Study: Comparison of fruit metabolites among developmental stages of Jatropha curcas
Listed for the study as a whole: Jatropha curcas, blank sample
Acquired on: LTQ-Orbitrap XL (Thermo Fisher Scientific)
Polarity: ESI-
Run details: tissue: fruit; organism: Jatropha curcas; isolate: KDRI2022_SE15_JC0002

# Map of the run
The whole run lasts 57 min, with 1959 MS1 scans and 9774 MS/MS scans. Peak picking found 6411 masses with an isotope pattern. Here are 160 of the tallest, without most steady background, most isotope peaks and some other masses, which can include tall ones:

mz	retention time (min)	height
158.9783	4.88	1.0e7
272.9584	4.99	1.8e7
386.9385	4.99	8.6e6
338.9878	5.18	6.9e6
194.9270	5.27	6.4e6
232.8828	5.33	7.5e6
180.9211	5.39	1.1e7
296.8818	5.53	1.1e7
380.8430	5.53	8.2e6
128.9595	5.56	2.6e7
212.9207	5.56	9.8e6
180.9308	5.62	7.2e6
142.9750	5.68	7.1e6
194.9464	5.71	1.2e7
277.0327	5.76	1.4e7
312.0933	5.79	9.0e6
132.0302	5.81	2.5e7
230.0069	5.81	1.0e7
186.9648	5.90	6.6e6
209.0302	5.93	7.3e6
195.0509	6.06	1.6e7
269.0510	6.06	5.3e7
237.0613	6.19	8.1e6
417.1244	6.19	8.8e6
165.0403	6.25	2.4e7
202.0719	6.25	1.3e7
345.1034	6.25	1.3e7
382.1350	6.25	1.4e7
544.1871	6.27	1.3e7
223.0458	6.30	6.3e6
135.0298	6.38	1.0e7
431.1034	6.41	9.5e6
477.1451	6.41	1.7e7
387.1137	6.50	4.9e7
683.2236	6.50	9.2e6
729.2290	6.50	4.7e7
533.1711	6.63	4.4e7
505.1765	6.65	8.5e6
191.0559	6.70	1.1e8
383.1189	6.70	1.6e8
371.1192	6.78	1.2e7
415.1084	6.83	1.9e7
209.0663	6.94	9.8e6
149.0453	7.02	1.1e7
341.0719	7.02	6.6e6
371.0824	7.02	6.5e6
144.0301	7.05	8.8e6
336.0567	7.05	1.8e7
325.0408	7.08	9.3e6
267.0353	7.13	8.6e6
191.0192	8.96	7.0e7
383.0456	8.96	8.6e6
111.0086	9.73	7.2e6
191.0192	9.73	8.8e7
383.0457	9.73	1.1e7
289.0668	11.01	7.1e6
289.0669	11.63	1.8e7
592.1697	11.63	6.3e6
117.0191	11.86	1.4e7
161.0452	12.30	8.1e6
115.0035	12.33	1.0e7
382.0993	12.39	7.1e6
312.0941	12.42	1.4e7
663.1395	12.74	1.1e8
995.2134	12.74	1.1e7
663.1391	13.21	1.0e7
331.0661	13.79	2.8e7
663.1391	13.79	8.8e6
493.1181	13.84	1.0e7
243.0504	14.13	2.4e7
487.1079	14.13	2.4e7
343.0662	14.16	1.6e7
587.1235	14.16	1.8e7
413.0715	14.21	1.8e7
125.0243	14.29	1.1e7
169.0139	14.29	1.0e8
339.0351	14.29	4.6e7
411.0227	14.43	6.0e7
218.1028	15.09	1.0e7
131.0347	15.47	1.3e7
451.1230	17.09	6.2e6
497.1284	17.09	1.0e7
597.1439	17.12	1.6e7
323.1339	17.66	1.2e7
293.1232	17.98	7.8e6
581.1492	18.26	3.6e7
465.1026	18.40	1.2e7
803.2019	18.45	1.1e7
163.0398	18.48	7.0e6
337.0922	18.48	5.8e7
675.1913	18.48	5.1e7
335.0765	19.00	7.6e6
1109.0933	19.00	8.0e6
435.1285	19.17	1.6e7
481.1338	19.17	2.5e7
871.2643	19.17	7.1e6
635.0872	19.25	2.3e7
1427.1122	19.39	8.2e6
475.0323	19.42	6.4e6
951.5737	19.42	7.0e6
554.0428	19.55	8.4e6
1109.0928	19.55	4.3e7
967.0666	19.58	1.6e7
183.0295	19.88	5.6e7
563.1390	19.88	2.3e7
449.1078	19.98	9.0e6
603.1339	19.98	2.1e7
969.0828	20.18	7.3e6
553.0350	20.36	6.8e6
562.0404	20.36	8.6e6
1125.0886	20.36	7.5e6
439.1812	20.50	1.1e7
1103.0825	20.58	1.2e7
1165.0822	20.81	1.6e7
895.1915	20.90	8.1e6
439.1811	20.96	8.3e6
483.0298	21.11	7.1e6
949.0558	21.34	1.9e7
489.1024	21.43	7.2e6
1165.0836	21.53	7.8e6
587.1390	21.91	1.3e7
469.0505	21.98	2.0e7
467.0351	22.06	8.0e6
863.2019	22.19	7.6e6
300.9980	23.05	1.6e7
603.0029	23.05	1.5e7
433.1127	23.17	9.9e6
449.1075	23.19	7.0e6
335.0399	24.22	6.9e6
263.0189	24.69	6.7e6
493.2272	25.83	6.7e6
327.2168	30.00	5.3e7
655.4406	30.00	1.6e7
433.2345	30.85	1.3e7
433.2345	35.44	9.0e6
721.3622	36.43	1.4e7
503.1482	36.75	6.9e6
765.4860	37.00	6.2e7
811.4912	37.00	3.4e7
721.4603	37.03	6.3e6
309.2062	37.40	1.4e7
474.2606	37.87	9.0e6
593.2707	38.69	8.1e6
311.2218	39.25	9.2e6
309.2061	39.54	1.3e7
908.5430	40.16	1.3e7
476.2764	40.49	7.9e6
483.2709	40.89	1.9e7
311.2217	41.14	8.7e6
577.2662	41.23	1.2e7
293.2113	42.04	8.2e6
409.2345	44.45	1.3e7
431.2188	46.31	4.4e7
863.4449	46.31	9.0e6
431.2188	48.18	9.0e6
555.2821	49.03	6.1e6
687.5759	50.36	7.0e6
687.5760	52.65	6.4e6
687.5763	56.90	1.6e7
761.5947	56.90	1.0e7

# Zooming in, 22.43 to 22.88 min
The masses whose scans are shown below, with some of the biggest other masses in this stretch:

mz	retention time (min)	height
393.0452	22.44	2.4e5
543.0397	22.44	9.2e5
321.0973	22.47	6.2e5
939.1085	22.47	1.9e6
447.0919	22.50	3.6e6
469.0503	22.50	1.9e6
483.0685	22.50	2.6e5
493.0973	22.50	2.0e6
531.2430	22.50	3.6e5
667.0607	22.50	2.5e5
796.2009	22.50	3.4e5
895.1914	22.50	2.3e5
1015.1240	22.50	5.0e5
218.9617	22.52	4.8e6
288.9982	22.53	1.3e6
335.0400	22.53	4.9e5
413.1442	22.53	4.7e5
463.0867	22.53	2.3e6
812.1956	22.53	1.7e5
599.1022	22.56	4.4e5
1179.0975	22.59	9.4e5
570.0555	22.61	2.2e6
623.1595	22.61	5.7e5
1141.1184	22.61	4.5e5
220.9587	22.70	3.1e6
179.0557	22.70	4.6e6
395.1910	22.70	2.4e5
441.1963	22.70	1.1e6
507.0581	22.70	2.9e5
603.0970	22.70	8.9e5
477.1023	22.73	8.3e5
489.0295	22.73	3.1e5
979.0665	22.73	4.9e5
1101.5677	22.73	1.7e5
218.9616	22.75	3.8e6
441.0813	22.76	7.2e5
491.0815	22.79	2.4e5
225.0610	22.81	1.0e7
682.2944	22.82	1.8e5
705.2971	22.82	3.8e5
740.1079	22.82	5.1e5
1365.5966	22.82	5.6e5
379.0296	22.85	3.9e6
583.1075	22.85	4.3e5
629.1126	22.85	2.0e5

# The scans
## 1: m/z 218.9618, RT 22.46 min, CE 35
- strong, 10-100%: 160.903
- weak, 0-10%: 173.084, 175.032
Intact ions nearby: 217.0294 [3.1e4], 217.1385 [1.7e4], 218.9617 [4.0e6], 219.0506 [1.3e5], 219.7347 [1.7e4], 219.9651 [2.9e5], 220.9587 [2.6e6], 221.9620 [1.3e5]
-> Ion formula probably C8H5Cl2O3-. A better scan would help confirm this. Some main peaks are unassigned, so the spectrum may be mixed.

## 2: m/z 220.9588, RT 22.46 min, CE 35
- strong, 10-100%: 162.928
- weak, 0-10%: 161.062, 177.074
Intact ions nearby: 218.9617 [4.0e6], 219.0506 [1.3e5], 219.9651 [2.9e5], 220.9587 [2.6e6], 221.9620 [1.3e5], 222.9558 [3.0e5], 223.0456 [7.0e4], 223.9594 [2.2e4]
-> The ion is C8H5Cl2O3-. What was isolated is the M+2 isotope of that ion.

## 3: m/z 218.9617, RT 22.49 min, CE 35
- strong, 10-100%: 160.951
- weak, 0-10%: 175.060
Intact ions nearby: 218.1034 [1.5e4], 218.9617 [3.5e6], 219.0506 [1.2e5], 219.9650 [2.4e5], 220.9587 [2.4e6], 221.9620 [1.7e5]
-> The ion is C8H5Cl2O3-. A better scan would help confirm this. Some main peaks are unassigned, so the spectrum may be mixed.

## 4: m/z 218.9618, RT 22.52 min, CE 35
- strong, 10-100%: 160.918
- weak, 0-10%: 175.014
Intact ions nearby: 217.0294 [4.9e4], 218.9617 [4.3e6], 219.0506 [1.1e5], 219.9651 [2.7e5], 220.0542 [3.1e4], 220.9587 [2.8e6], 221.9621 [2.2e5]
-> The ion is C8H5Cl2O3-. A better scan would help confirm this. Some main peaks are unassigned, so the spectrum may be mixed.

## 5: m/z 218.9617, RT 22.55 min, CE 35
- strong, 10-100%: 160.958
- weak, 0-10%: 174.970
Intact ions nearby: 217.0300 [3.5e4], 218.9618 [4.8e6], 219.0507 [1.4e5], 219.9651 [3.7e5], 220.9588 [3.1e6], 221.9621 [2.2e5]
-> The ion is C8H5Cl2O3-. Some main peaks are unassigned, so the spectrum may be mixed.

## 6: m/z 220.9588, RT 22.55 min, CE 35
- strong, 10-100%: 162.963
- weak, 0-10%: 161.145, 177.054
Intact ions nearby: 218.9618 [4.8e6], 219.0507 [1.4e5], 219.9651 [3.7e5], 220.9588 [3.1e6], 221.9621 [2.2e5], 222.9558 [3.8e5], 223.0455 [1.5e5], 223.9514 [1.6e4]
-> The ion is C8H5Cl2O3-. What was isolated is the M+2 isotope of that ion.

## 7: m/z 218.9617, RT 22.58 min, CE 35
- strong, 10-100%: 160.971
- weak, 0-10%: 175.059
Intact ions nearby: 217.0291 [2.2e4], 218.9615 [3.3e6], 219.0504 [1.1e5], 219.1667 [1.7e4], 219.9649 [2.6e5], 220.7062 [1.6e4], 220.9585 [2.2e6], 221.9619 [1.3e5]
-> The ion is C8H5Cl2O3-. A better scan would help confirm this. Some main peaks are unassigned, so the spectrum may be mixed.

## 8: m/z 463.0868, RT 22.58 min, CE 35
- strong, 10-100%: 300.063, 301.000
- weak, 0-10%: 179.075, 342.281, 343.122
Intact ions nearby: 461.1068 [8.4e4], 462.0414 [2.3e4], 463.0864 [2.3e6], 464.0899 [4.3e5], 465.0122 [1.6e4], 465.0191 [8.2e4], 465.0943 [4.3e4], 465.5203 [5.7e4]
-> Ion formula probably C21H19O12-. A better scan would help confirm this. (p = 0.88).
Possible structures for C21H20O12 [M-H]- (probability):
Isoquercitroside, O=c1c(OC2OC(C(O)CO)C(O)C2O)c(-c2ccc(O)c(O)c2)oc2cc(O)cc(O)c12 (21%)
Spiraeoside, O=c1c(O)c(-c2ccc(OC3OC(CO)C(O)C(O)C3O)c(O)c2)oc2cc(O)cc(O)c12 (3%)
something else (76%)

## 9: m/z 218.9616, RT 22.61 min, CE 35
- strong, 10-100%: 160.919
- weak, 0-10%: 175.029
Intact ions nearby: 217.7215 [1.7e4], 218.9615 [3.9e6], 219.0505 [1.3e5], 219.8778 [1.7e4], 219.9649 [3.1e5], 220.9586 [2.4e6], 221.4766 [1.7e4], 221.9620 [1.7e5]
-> Ion formula probably C8H5Cl2O3-. Some main peaks are unassigned, so the spectrum may be mixed.

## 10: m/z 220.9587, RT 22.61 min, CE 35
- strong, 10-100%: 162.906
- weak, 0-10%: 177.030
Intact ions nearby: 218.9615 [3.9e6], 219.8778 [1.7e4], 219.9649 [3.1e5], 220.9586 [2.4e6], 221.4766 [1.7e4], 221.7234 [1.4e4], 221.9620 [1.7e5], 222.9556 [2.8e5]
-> Ion formula probably C8H5Cl2O3-. What was isolated is the M+2 isotope of that ion.

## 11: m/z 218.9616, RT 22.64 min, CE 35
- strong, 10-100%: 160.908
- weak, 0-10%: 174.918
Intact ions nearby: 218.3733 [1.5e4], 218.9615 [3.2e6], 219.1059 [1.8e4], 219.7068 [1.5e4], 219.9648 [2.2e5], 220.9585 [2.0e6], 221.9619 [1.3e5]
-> Ion formula probably C8H5Cl2O3-. A better scan would help confirm this. Some main peaks are unassigned, so the spectrum may be mixed.

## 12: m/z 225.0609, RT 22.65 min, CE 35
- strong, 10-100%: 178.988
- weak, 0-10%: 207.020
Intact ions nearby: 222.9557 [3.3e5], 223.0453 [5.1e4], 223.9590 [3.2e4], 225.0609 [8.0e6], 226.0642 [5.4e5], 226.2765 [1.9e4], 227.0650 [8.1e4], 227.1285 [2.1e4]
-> Ion formula probably C7H13O8-. Some main peaks are unassigned, so the spectrum may be mixed.

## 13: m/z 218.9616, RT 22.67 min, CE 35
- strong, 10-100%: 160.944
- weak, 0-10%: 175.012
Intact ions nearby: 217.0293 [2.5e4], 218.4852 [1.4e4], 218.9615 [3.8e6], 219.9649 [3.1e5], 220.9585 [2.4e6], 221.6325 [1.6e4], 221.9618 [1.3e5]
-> Ion formula probably C8H5Cl2O3-. A better scan would help confirm this. Some main peaks are unassigned, so the spectrum may be mixed.

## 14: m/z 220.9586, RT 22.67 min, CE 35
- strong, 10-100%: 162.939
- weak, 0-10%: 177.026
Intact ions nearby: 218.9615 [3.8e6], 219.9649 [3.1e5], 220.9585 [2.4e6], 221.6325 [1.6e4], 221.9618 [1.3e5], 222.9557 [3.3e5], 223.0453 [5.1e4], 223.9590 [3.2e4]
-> The ion is C8H5Cl2O3-. What was isolated is the M+2 isotope of that ion.

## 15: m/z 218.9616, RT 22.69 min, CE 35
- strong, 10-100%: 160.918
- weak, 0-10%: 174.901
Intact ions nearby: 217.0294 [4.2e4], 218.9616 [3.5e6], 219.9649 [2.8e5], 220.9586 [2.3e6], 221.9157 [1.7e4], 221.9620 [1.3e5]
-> The ion is C8H5Cl2O3-. A better scan would help confirm this. Some main peaks are unassigned, so the spectrum may be mixed.

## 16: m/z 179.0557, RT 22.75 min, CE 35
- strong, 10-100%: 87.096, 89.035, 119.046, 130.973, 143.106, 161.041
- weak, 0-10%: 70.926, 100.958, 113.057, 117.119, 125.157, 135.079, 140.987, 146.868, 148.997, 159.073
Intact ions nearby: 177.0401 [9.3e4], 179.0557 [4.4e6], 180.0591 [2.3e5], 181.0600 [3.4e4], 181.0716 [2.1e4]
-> Ion formula probably C6H11O6-. This ion alone may not settle the call. Some main peaks are unassigned, so the spectrum may be mixed.

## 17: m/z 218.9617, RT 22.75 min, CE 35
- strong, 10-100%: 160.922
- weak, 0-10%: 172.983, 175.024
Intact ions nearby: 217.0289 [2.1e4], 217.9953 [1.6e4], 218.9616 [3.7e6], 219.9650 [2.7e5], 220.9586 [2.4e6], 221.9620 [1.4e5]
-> The ion is C8H5Cl2O3-. A better scan would help confirm this. Some main peaks are unassigned, so the spectrum may be mixed.

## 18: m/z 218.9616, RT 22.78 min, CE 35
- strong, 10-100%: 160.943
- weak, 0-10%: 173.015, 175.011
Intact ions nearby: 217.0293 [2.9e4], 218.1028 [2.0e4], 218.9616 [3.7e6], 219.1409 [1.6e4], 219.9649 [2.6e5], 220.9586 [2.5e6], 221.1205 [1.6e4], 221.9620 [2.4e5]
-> Ion formula probably C8H5Cl2O3-. A better scan would help confirm this. Some main peaks are unassigned, so the spectrum may be mixed.

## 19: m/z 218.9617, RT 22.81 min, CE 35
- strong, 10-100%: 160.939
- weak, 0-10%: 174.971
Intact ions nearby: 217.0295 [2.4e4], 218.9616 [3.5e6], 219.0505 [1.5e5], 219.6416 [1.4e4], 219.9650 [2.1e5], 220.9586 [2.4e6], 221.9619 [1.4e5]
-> Ion formula probably C8H5Cl2O3-. Some main peaks are unassigned, so the spectrum may be mixed.

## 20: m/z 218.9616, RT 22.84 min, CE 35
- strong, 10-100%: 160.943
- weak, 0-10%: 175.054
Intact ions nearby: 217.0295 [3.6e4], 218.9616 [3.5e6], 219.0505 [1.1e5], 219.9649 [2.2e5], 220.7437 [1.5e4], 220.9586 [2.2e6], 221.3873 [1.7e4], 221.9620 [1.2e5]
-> The ion is C8H5Cl2O3-. A better scan would help confirm this. Some main peaks are unassigned, so the spectrum may be mixed.

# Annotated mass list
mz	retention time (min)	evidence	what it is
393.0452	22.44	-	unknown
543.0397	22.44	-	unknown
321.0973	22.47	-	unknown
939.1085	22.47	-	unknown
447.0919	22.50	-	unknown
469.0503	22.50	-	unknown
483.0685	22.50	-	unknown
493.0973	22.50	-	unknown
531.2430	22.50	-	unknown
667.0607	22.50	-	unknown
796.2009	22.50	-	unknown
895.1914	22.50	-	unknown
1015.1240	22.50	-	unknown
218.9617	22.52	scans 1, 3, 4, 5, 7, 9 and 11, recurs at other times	tentatively C8H5Cl2O3- (the spectrum may be mixed) (perhaps background, or a peak's tail)
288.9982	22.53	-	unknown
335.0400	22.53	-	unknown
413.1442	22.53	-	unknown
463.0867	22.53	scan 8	tentatively C21H19O12-
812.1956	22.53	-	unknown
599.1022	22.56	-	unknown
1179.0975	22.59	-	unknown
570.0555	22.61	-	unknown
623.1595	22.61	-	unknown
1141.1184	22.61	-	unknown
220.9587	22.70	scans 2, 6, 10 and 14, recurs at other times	perhaps an isotope peak of C8H5Cl2O3- (perhaps background, or a peak's tail)
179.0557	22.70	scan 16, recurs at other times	tentatively C6H11O6- (the spectrum may be mixed) (perhaps background, or a peak's tail)
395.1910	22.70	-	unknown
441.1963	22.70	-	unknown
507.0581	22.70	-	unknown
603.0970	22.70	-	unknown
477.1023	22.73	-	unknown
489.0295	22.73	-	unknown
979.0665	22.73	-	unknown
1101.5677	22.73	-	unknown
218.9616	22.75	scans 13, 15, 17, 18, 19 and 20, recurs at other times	tentatively C8H5Cl2O3- (the spectrum may be mixed) (perhaps background, or a peak's tail)
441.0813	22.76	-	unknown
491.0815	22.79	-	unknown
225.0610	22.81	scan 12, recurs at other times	tentatively C7H13O8- (the spectrum may be mixed) (perhaps background, or a peak's tail)
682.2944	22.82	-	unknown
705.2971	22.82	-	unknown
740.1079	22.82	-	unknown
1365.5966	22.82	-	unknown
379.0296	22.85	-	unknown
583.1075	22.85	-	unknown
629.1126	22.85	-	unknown